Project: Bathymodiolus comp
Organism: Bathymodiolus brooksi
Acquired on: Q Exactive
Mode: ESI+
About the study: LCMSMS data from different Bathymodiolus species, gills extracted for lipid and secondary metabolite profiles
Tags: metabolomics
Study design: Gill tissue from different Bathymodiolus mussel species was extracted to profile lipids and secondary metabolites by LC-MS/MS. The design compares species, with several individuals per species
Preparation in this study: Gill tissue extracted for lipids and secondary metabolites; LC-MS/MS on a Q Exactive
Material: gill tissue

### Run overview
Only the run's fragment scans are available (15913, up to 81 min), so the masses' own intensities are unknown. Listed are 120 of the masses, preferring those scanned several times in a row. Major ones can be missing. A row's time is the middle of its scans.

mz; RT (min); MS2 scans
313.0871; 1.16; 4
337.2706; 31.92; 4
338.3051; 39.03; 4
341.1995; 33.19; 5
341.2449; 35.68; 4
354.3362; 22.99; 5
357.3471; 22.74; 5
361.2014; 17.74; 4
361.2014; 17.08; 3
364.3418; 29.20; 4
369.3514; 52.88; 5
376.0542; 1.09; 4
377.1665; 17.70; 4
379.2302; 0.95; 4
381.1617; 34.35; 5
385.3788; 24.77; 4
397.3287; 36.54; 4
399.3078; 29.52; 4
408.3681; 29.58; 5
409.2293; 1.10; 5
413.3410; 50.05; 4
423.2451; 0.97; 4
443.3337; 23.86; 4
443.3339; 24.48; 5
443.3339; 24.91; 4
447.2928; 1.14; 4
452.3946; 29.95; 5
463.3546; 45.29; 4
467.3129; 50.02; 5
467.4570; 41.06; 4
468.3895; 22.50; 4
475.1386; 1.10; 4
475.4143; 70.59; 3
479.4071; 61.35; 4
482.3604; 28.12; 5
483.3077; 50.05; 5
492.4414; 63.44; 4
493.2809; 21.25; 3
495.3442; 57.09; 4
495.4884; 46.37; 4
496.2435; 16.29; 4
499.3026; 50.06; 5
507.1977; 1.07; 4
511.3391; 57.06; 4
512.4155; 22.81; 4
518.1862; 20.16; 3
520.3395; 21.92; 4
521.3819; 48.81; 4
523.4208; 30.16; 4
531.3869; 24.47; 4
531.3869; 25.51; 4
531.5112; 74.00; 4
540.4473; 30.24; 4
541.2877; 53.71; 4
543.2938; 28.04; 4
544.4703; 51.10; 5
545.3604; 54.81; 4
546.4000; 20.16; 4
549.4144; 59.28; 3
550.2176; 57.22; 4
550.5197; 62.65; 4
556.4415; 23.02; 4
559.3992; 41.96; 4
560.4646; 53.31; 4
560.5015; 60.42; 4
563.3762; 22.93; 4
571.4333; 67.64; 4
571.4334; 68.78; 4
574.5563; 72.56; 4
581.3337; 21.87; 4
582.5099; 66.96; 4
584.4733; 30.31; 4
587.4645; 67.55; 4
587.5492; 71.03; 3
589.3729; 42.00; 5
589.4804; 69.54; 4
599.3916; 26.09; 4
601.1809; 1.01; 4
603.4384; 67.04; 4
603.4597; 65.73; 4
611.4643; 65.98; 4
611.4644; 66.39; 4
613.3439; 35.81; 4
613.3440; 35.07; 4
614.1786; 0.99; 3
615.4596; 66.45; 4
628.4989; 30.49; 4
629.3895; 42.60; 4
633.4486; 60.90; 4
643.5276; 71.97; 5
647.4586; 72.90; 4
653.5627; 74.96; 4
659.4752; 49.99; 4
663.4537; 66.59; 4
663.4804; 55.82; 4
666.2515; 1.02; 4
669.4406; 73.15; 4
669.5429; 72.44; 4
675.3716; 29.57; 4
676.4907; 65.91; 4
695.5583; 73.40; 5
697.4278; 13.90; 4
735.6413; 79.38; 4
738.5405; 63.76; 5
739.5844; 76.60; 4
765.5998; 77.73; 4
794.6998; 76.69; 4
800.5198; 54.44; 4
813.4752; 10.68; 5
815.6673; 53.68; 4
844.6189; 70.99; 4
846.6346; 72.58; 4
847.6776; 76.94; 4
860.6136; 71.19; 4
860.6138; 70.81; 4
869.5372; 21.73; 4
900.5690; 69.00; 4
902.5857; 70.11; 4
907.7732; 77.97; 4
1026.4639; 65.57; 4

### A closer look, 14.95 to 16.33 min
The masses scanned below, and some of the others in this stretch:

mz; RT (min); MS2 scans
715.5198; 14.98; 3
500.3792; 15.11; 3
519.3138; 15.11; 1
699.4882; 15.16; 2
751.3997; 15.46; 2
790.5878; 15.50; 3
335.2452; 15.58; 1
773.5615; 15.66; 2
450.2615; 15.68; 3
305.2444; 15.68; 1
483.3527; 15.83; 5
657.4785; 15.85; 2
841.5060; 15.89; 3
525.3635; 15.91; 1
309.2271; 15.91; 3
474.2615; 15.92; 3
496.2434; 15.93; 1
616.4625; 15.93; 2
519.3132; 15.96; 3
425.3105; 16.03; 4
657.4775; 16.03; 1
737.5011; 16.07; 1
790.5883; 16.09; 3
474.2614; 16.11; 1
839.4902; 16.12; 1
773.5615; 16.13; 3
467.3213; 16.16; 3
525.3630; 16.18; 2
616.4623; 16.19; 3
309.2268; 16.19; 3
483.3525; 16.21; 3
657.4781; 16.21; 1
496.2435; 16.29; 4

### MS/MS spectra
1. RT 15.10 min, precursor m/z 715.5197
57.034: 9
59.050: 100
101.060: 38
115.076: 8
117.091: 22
[M+H]+ of C36H74O13, probably PPG (12), CC(O)COC(C)COC(C)COC(C)COC(C)COC(C)COC(C)COC(C)COC(C)COC(C)COC(C)COC(C)CO. Confidence 0.90. Likely class: Organooxygen compounds.
Peaks: m/z 117.091 C6H13O2+ | m/z 115.076 C6H11O2+ | m/z 101.060 C5H9O2+ | m/z 59.050 C3H7O+ | m/z 57.034 C3H5O+
Structure candidates for C36H74O13 [M+H]+, most likely first: 90% PPG (12), CC(O)COC(C)COC(C)COC(C)COC(C)COC(C)COC(C)COC(C)COC(C)COC(C)COC(C)COC(C)CO | 10% none of these

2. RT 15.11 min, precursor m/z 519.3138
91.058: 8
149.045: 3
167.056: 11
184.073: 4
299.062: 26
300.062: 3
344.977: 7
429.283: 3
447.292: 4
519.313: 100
Reads as siloxane background ion. Confidence 0.95.

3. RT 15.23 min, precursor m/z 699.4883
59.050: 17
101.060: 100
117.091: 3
Tentative formulas, best first: C35H71O13+, score 0.64. The first would be C35H70O13 as [M+H]+. Assuming C35H71O13+: peaks explained: 101.060 C5H9O2+, 59.050 C3H7O+. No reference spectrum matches.

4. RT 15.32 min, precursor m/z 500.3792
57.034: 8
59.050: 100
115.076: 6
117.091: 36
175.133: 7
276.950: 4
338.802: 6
[M+NH4]+ of C24H50O9, probably PPG (8), CC(O)COC(C)COC(C)COC(C)COC(C)COC(C)COC(C)COC(C)CO. Confidence 0.72. Likely class: Organooxygen compounds.
Peaks: m/z 175.133 C9H19O3+ | m/z 117.091 C6H13O2+ | m/z 115.076 C6H11O2+ | m/z 59.050 C3H7O+ | m/z 57.034 C3H5O+
Structure candidates for C24H50O9 [M+NH4]+, most likely first: 72% PPG (8), CC(O)COC(C)COC(C)COC(C)COC(C)COC(C)COC(C)COC(C)CO | 6% CC(O)COC(C)COC(C)COC(C)COCC(C)OCC(C)OCC(C)OCC(C)O | 22% none of these

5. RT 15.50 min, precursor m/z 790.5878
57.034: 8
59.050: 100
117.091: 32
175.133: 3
[M+NH4]+ of C39H80O14, probably CC(O)COC(C)COC(C)COC(C)COC(C)COC(C)COC(C)COC(C)COC(C)COC(C)COC(C)COC(C)COC(C)CO. Confidence 0.76. Likely class: Organooxygen compounds.
Peaks: m/z 117.091 C6H13O2+ | m/z 59.050 C3H7O+ | m/z 57.034 C3H5O+
Structure candidates for C39H80O14 [M+NH4]+, most likely first: 76% CC(O)COC(C)COC(C)COC(C)COC(C)COC(C)COC(C)COC(C)COC(C)COC(C)COC(C)COC(C)COC(C)CO | 24% none of these

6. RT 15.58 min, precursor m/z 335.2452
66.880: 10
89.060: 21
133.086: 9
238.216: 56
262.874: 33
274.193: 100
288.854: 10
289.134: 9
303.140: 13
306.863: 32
Fragments with one fitting formula: 133.086 C6H13O3+, 89.060 C4H9O2+. No formula scored well. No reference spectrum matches.

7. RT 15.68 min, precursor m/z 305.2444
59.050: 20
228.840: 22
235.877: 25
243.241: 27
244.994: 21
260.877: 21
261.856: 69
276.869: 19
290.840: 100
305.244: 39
No formula scored well. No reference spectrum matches.

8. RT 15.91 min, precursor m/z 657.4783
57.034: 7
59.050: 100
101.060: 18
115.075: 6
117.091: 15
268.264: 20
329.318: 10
PPG (11), CC(O)COC(C)COC(C)COC(C)COC(C)COC(C)COC(C)COC(C)COC(C)COC(C)COC(C)CO; C33H68O12, [M+H]+. No standard was run. Confidence 0.92. Likely class: Organooxygen compounds.
Peaks: m/z 117.091 C6H13O2+ | m/z 115.075 C6H11O2+ | m/z 101.060 C5H9O2+ | m/z 59.050 C3H7O+ | m/z 57.034 C3H5O+
Structure candidates for C33H68O12 [M+H]+, most likely first: 92% PPG (11), CC(O)COC(C)COC(C)COC(C)COC(C)COC(C)COC(C)COC(C)COC(C)COC(C)COC(C)CO | 8% none of these

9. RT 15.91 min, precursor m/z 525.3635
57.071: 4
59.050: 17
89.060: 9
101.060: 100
The ion is C26H53O10+. Confidence 0.94.
Peaks: m/z 101.060 C5H9O2+ | m/z 89.060 C4H9O2+ | m/z 59.050 C3H7O+ | m/z 57.071 C4H9+

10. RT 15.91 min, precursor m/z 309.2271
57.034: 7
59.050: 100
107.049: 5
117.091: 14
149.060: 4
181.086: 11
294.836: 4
Ion C15H33O6+, likely [M+H]+ of C15H32O6; structure open. Confidence 0.99. Likely class: Organooxygen compounds.
Peaks: m/z 117.091 C6H13O2+ | m/z 107.049 C7H7O+ | m/z 59.050 C3H7O+ | m/z 57.034 C3H5O+
Structure candidates for C15H32O6 [M+H]+, most likely first: 14% PPG (5), CC(O)COC(C)COC(C)COC(C)COC(C)CO | 5% CC(O)COCC(C)OC(C)COCC(C)OC(C)CO | 81% none of these

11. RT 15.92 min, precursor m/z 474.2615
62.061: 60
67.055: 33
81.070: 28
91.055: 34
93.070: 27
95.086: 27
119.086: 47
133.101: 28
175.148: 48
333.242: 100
LPE 18:4, C23H40NO7P, [M+H]+; lysophosphatidylethanolamine by its class-specific fragments.
Peaks: m/z 175.148 C13H19+ | m/z 133.101 C10H13+ | m/z 119.086 C9H11+ | m/z 95.086 C7H11+ | m/z 93.070 C7H9+ | m/z 91.055 C7H7+ | m/z 81.070 C6H9+ | m/z 67.055 C5H7+ | m/z 62.061 C2H8NO+

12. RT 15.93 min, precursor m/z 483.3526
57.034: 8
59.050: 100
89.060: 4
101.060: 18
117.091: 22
[M+H]+ of PPG (8) (C24H50O9); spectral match. CC(O)COC(C)COC(C)COC(C)COC(C)COC(C)COC(C)COC(C)CO. Belongs to Organooxygen compounds.
Peaks: m/z 117.091 C6H13O2+ | m/z 59.050 C3H7O+ | m/z 57.034 C3H5O+

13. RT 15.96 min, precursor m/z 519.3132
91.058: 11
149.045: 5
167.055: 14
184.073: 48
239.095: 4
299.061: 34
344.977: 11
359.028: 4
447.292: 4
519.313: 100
Reads as siloxane background ion. Confidence 0.95.

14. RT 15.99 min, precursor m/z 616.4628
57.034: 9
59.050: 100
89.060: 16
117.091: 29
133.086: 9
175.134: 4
[M+NH4]+ of C30H62O11: PPG (10), CC(O)COC(C)COC(C)COC(C)COC(C)COC(C)COC(C)COC(C)COC(C)COC(C)CO, or an isomer much like it. Confidence 0.96. Likely class: Organooxygen compounds.
Peaks: m/z 133.086 C6H13O3+ | m/z 117.091 C6H13O2+ | m/z 89.060 C4H9O2+ | m/z 59.050 C3H7O+ | m/z 57.034 C3H5O+
Structure candidates for C30H62O11 [M+NH4]+, most likely first: 34% PPG (10), CC(O)COC(C)COC(C)COC(C)COC(C)COC(C)COC(C)COC(C)COC(C)COC(C)CO | 66% none of these

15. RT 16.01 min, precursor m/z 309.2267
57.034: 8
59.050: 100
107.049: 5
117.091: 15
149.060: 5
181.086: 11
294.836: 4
Ion C15H33O6+, likely [M+H]+ of C15H32O6; structure open. Confidence 0.99. Likely class: Organooxygen compounds.
Peaks: m/z 117.091 C6H13O2+ | m/z 107.049 C7H7O+ | m/z 59.050 C3H7O+ | m/z 57.034 C3H5O+
Structure candidates for C15H32O6 [M+H]+, most likely first: 14% PPG (5), CC(O)COC(C)COC(C)COC(C)COC(C)CO | 5% CC(O)COCC(C)OC(C)COCC(C)OC(C)CO | 81% none of these

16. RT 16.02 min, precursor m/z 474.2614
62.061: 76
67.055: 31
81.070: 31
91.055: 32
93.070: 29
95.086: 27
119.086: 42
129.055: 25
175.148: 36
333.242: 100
Lipid: LPE 18:4 (C23H40NO7P, [M+H]+).
Peaks: m/z 175.148 C13H19+ | m/z 129.055 C6H9O3+ | m/z 119.086 C9H11+ | m/z 95.086 C7H11+ | m/z 93.070 C7H9+ | m/z 91.055 C7H7+ | m/z 81.070 C6H9+ | m/z 67.055 C5H7+ | m/z 62.061 C2H8NO+

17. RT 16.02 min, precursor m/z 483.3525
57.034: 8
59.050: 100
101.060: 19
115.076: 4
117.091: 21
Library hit: PPG (8); C24H50O9; [M+H]+; CC(O)COC(C)COC(C)COC(C)COC(C)COC(C)COC(C)COC(C)CO. Class: Organooxygen compounds.
Peaks: m/z 117.091 C6H13O2+ | m/z 115.076 C6H11O2+ | m/z 59.050 C3H7O+ | m/z 57.034 C3H5O+

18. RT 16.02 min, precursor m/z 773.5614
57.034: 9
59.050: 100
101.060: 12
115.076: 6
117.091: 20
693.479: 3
[M+H]+ of C39H80O14, probably CC(O)COC(C)COC(C)COC(C)COC(C)COC(C)COC(C)COC(C)COC(C)COC(C)COC(C)COC(C)COC(C)CO. Confidence 0.77. Likely class: Organooxygen compounds.
Peaks: m/z 117.091 C6H13O2+ | m/z 115.076 C6H11O2+ | m/z 101.060 C5H9O2+ | m/z 59.050 C3H7O+ | m/z 57.034 C3H5O+
Structure candidates for C39H80O14 [M+H]+, most likely first: 77% CC(O)COC(C)COC(C)COC(C)COC(C)COC(C)COC(C)COC(C)COC(C)COC(C)COC(C)COC(C)COC(C)CO | 23% none of these

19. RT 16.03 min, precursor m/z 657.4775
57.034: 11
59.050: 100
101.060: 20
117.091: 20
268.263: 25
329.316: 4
PPG (11), CC(O)COC(C)COC(C)COC(C)COC(C)COC(C)COC(C)COC(C)COC(C)COC(C)COC(C)CO; C33H68O12, [M+H]+. No standard was run. Confidence 0.92. Likely class: Organooxygen compounds.
Peaks: m/z 117.091 C6H13O2+ | m/z 101.060 C5H9O2+ | m/z 59.050 C3H7O+ | m/z 57.034 C3H5O+
Structure candidates for C33H68O12 [M+H]+, most likely first: 92% PPG (11), CC(O)COC(C)COC(C)COC(C)COC(C)COC(C)COC(C)COC(C)COC(C)COC(C)COC(C)CO | 8% none of these

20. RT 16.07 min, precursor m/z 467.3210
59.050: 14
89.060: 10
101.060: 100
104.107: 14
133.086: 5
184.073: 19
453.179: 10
Ion C23H47O9+, likely [M+H]+ of C23H46O9; structure open. Confidence 0.94.
Peaks: m/z 133.086 C6H13O3+ | m/z 101.060 C5H9O2+ | m/z 89.060 C4H9O2+ | m/z 59.050 C3H7O+
Structure candidates for C23H46O9 [M+H]+, most likely first: 10% CC(=O)OC(C)COC(C)COC(C)COC(C)COC(C)COC(C)COC(C)CO (in silico) | 4% CC(=O)OCC(C)OCC(C)OCC(C)OCC(C)OCC(C)OCC(C)OCC(C)O (in silico) | 86% none of these

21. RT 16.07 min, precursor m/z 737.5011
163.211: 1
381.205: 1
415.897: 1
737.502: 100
The ion is C36H74NaO13+. Another ion of the same compound would help confirm this.

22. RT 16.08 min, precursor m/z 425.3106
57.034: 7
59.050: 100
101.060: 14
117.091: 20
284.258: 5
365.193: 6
C21H44O8, seen as [M+H]+. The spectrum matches PPG (7), CC(O)COC(C)COC(C)COC(C)COC(C)COC(C)COC(C)CO (MSI level 2). Compound class: Organic oxygen compounds / Organooxygen compounds.
Peaks: m/z 117.091 C6H13O2+ | m/z 59.050 C3H7O+ | m/z 57.034 C3H5O+

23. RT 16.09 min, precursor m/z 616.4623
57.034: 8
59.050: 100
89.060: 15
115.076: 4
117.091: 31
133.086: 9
[M+NH4]+ of C30H62O11: PPG (10), CC(O)COC(C)COC(C)COC(C)COC(C)COC(C)COC(C)COC(C)COC(C)COC(C)CO, or an isomer much like it. Confidence 0.96. Likely class: Organooxygen compounds.
Peaks: m/z 133.086 C6H13O3+ | m/z 117.091 C6H13O2+ | m/z 89.060 C4H9O2+ | m/z 59.050 C3H7O+ | m/z 57.034 C3H5O+
Structure candidates for C30H62O11 [M+NH4]+, most likely first: 34% PPG (10), CC(O)COC(C)COC(C)COC(C)COC(C)COC(C)COC(C)COC(C)COC(C)COC(C)CO | 66% none of these

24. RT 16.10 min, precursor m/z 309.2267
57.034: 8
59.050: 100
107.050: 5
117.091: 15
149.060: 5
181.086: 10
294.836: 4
Ion C15H33O6+, likely [M+H]+ of C15H32O6; structure open. Confidence 0.99. Likely class: Organooxygen compounds.
Peaks: m/z 117.091 C6H13O2+ | m/z 107.050 C7H7O+ | m/z 59.050 C3H7O+ | m/z 57.034 C3H5O+
Structure candidates for C15H32O6 [M+H]+, most likely first: 14% PPG (5), CC(O)COC(C)COC(C)COC(C)COC(C)CO | 5% CC(O)COCC(C)OC(C)COCC(C)OC(C)CO | 81% none of these

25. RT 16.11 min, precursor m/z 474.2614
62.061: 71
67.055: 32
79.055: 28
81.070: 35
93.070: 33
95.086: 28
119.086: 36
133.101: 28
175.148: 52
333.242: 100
Fragments are those of a lysophosphatidylethanolamine. Mass fits LPE 18:4, C23H40NO7P, as [M+H]+.
Peaks: m/z 175.148 C13H19+ | m/z 133.101 C10H13+ | m/z 119.086 C9H11+ | m/z 95.086 C7H11+ | m/z 93.070 C7H9+ | m/z 81.070 C6H9+ | m/z 79.055 C6H7+ | m/z 67.055 C5H7+ | m/z 62.061 C2H8NO+

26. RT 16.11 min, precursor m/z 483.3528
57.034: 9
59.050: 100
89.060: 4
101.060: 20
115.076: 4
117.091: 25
Neutral formula C24H50O9 ([M+H]+); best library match PPG (8), SMILES CC(O)COC(C)COC(C)COC(C)COC(C)COC(C)COC(C)COC(C)CO. Class: Organooxygen compounds.
Peaks: m/z 117.091 C6H13O2+ | m/z 115.076 C6H11O2+ | m/z 59.050 C3H7O+ | m/z 57.034 C3H5O+

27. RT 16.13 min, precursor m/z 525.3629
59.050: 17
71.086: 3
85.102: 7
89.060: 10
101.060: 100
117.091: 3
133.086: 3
The ion is C26H53O10+. Confidence 0.94.
Peaks: m/z 101.060 C5H9O2+ | m/z 89.060 C4H9O2+ | m/z 85.102 C6H13+ | m/z 59.050 C3H7O+

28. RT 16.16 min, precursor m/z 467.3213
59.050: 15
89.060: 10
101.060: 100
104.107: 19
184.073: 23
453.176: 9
Ion C23H47O9+, likely [M+H]+ of C23H46O9; structure open. Confidence 0.94.
Peaks: m/z 101.060 C5H9O2+ | m/z 89.060 C4H9O2+ | m/z 59.050 C3H7O+
Structure candidates for C23H46O9 [M+H]+, most likely first: 10% CC(=O)OC(C)COC(C)COC(C)COC(C)COC(C)COC(C)COC(C)CO (in silico) | 4% CC(=O)OCC(C)OCC(C)OCC(C)OCC(C)OCC(C)OCC(C)OCC(C)O (in silico) | 86% none of these

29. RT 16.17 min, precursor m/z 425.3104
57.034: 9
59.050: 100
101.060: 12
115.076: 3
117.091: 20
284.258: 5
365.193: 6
Neutral formula C21H44O8 ([M+H]+); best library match PPG (7), SMILES CC(O)COC(C)COC(C)COC(C)COC(C)COC(C)COC(C)CO. Belongs to Organic oxygen compounds / Organooxygen compounds.
Peaks: m/z 117.091 C6H13O2+ | m/z 115.076 C6H11O2+ | m/z 59.050 C3H7O+ | m/z 57.034 C3H5O+

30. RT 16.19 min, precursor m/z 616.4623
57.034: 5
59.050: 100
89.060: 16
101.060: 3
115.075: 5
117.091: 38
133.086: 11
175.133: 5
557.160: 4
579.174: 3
[M+NH4]+ of C30H62O11: PPG (10), CC(O)COC(C)COC(C)COC(C)COC(C)COC(C)COC(C)COC(C)COC(C)COC(C)CO, or an isomer much like it. Confidence 0.95. Likely class: Organooxygen compounds.
Peaks: m/z 175.133 C9H19O3+ | m/z 133.086 C6H13O3+ | m/z 117.091 C6H13O2+ | m/z 115.075 C6H11O2+ | m/z 89.060 C4H9O2+ | m/z 59.050 C3H7O+ | m/z 57.034 C3H5O+
Structure candidates for C30H62O11 [M+NH4]+, most likely first: 34% PPG (10), CC(O)COC(C)COC(C)COC(C)COC(C)COC(C)COC(C)COC(C)COC(C)COC(C)CO | 66% none of these

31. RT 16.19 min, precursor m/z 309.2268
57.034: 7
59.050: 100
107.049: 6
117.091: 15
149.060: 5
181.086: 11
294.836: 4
Ion C15H33O6+, likely [M+H]+ of C15H32O6; structure open. Confidence 0.99. Likely class: Organooxygen compounds.
Peaks: m/z 117.091 C6H13O2+ | m/z 107.049 C7H7O+ | m/z 59.050 C3H7O+ | m/z 57.034 C3H5O+
Structure candidates for C15H32O6 [M+H]+, most likely first: 14% PPG (5), CC(O)COC(C)COC(C)COC(C)COC(C)CO | 5% CC(O)COCC(C)OC(C)COCC(C)OC(C)CO | 81% none of these

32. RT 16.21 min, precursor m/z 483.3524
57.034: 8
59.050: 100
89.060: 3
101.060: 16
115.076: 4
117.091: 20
C24H50O9, seen as [M+H]+. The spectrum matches PPG (8), C(C)(O)COC(C)COC(C)COC(C)COC(C)COC(C)COC(C)COC(C)CO (MSI level 2). Compound class: Organic oxygen compounds / Organooxygen compounds.
Peaks: m/z 117.091 C6H13O2+ | m/z 115.076 C6H11O2+ | m/z 59.050 C3H7O+ | m/z 57.034 C3H5O+

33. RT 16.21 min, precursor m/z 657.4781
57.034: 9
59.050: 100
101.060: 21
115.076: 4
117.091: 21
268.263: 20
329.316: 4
PPG (11), CC(O)COC(C)COC(C)COC(C)COC(C)COC(C)COC(C)COC(C)COC(C)COC(C)COC(C)CO; C33H68O12, [M+H]+. No standard was run. Confidence 0.92. Likely class: Organooxygen compounds.
Peaks: m/z 117.091 C6H13O2+ | m/z 101.060 C5H9O2+ | m/z 59.050 C3H7O+ | m/z 57.034 C3H5O+
Structure candidates for C33H68O12 [M+H]+, most likely first: 92% PPG (11), CC(O)COC(C)COC(C)COC(C)COC(C)COC(C)COC(C)COC(C)COC(C)COC(C)COC(C)CO | 8% none of these

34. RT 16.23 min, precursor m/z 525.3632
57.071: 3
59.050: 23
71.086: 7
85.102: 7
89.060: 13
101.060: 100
The ion is C26H53O10+. Confidence 0.94.
Peaks: m/z 101.060 C5H9O2+ | m/z 89.060 C4H9O2+ | m/z 85.102 C6H13+ | m/z 71.086 C5H11+ | m/z 59.050 C3H7O+

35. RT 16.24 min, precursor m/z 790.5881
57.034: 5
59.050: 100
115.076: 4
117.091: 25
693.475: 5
This mass peaks at the same time as that of scan 18, and the two masses fit one molecule, C39H80O14, as [M+H]+ there and [M+NH4]+ here. [M+NH4]+ of C39H80O14, probably CC(O)COC(C)COC(C)COC(C)COC(C)COC(C)COC(C)COC(C)COC(C)COC(C)COC(C)COC(C)COC(C)CO. Confidence 0.76. Likely class: Organooxygen compounds.
Peaks: m/z 117.091 C6H13O2+ | m/z 59.050 C3H7O+ | m/z 57.034 C3H5O+
Structure candidates for C39H80O14 [M+NH4]+, most likely first: 76% CC(O)COC(C)COC(C)COC(C)COC(C)COC(C)COC(C)COC(C)COC(C)COC(C)COC(C)COC(C)COC(C)CO | 24% none of these

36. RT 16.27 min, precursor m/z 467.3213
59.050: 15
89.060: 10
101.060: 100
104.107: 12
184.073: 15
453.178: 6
Ion C23H47O9+, likely [M+H]+ of C23H46O9; structure open. Confidence 0.95.
Peaks: m/z 101.060 C5H9O2+ | m/z 89.060 C4H9O2+ | m/z 59.050 C3H7O+
Structure candidates for C23H46O9 [M+H]+, most likely first: 10% CC(=O)OC(C)COC(C)COC(C)COC(C)COC(C)COC(C)COC(C)CO (in silico) | 4% CC(=O)OCC(C)OCC(C)OCC(C)OCC(C)OCC(C)OCC(C)OCC(C)O (in silico) | 86% none of these

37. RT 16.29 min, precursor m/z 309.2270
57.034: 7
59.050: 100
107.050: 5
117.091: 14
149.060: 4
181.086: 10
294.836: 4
Ion C15H33O6+, likely [M+H]+ of C15H32O6; structure open. Confidence 0.99. Likely class: Organooxygen compounds.
Peaks: m/z 117.091 C6H13O2+ | m/z 107.050 C7H7O+ | m/z 59.050 C3H7O+ | m/z 57.034 C3H5O+
Structure candidates for C15H32O6 [M+H]+, most likely first: 14% PPG (5), CC(O)COC(C)COC(C)COC(C)COC(C)CO | 5% CC(O)COCC(C)OC(C)COCC(C)OC(C)CO | 81% none of these

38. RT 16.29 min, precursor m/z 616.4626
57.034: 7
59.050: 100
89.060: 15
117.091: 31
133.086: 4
[M+NH4]+ of C30H62O11: PPG (10), CC(O)COC(C)COC(C)COC(C)COC(C)COC(C)COC(C)COC(C)COC(C)COC(C)CO, or an isomer much like it. Confidence 0.96. Likely class: Organooxygen compounds.
Peaks: m/z 117.091 C6H13O2+ | m/z 89.060 C4H9O2+ | m/z 59.050 C3H7O+ | m/z 57.034 C3H5O+
Structure candidates for C30H62O11 [M+NH4]+, most likely first: 34% PPG (10), CC(O)COC(C)COC(C)COC(C)COC(C)COC(C)COC(C)COC(C)COC(C)COC(C)CO | 66% none of these

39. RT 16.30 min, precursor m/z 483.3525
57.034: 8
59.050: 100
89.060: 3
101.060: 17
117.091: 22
PPG (8), C24H50O9, [M+H]+, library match (level 2). SMILES C(OC(C)COC(C)COC(C)COC(C)CO)C(C)OCC(C)OCC(C)OCC(C)O. Compound class: Organic oxygen compounds > Organooxygen compounds.
Peaks: m/z 117.091 C6H13O2+ | m/z 59.050 C3H7O+ | m/z 57.034 C3H5O+

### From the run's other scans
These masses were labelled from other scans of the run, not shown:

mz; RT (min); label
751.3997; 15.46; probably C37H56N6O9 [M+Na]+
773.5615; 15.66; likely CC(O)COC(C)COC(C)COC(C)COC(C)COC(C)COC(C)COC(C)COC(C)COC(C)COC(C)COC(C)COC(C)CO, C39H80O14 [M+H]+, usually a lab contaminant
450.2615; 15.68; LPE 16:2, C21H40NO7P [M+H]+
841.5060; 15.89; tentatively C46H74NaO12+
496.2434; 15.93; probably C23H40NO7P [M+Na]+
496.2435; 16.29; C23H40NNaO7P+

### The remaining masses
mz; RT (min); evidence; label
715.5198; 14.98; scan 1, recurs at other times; likely PPG (12), C36H74O13 [M+H]+, usually a lab contaminant (perhaps background, or a peak's tail)
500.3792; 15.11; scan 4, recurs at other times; likely PPG (8), C24H50O9 [M+NH4]+, usually a lab contaminant (perhaps background, or a peak's tail)
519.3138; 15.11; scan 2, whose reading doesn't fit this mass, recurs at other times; unassigned (perhaps background, or a peak's tail)
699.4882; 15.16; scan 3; unassigned
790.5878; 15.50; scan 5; likely CC(O)COC(C)COC(C)COC(C)COC(C)COC(C)COC(C)COC(C)COC(C)COC(C)COC(C)COC(C)COC(C)CO, C39H80O14 [M+NH4]+, usually a lab contaminant
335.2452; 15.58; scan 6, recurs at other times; unassigned (perhaps background, or a peak's tail)
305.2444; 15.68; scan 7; unassigned
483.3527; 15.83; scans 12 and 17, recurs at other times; putatively PPG (8), C24H50O9 [M+H]+, usually a lab contaminant (perhaps background, or a peak's tail)
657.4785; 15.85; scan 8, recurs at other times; PPG (11), C33H68O12 [M+H]+, usually a lab contaminant (perhaps background, or a peak's tail)
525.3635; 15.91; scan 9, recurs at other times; C26H53O10+ (perhaps background, or a peak's tail)
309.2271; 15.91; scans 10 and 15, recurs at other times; probably C15H32O6 [M+H]+ (perhaps background, or a peak's tail)
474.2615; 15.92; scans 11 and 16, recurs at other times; LPE 18:4, C23H40NO7P [M+H]+ (perhaps background, or a peak's tail)
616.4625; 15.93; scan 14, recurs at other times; PPG (10) or an isomer, C30H62O11 [M+NH4]+, usually a lab contaminant (perhaps background, or a peak's tail)
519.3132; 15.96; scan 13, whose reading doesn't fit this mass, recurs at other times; unassigned (perhaps background, or a peak's tail)
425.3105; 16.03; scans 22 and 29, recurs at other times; putatively PPG (7), C21H44O8 [M+H]+, usually a lab contaminant (perhaps background, or a peak's tail)
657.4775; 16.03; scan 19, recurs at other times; PPG (11), C33H68O12 [M+H]+, usually a lab contaminant (perhaps background, or a peak's tail)
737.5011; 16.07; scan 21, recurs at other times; probably C36H74NaO13+ (perhaps background, or a peak's tail)
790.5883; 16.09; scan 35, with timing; probably [M+NH4]+ of the molecule that gives 773.5615 (C39H80O14), usually a lab contaminant
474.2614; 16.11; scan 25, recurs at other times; LPE 18:4, C23H40NO7P [M+H]+ (perhaps background, or a peak's tail)
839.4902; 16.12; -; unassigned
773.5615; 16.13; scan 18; likely CC(O)COC(C)COC(C)COC(C)COC(C)COC(C)COC(C)COC(C)COC(C)COC(C)COC(C)COC(C)COC(C)CO, C39H80O14 [M+H]+, usually a lab contaminant
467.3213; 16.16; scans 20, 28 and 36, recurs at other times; probably C23H46O9 [M+H]+ (perhaps background, or a peak's tail)
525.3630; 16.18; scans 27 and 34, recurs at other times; C26H53O10+ (perhaps background, or a peak's tail)
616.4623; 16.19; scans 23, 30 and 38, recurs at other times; PPG (10) or an isomer, C30H62O11 [M+NH4]+, usually a lab contaminant (perhaps background, or a peak's tail)
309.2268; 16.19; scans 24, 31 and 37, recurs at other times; probably C15H32O6 [M+H]+ (perhaps background, or a peak's tail)
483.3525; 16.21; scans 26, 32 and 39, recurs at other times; putatively PPG (8), C24H50O9 [M+H]+, usually a lab contaminant (perhaps background, or a peak's tail)
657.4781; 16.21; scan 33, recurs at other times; PPG (11), C33H68O12 [M+H]+, usually a lab contaminant (perhaps background, or a peak's tail)

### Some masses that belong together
- At 16.13 min, 2 masses probably come from one molecule, likely CC(O)COC(C)COC(C)COC(C)COC(C)COC(C)COC(C)COC(C)COC(C)COC(C)COC(C)COC(C)COC(C)CO (C39H80O14), usually a lab contaminant: 773.5615 [M+H]+ and 790.5883 [M+NH4]+.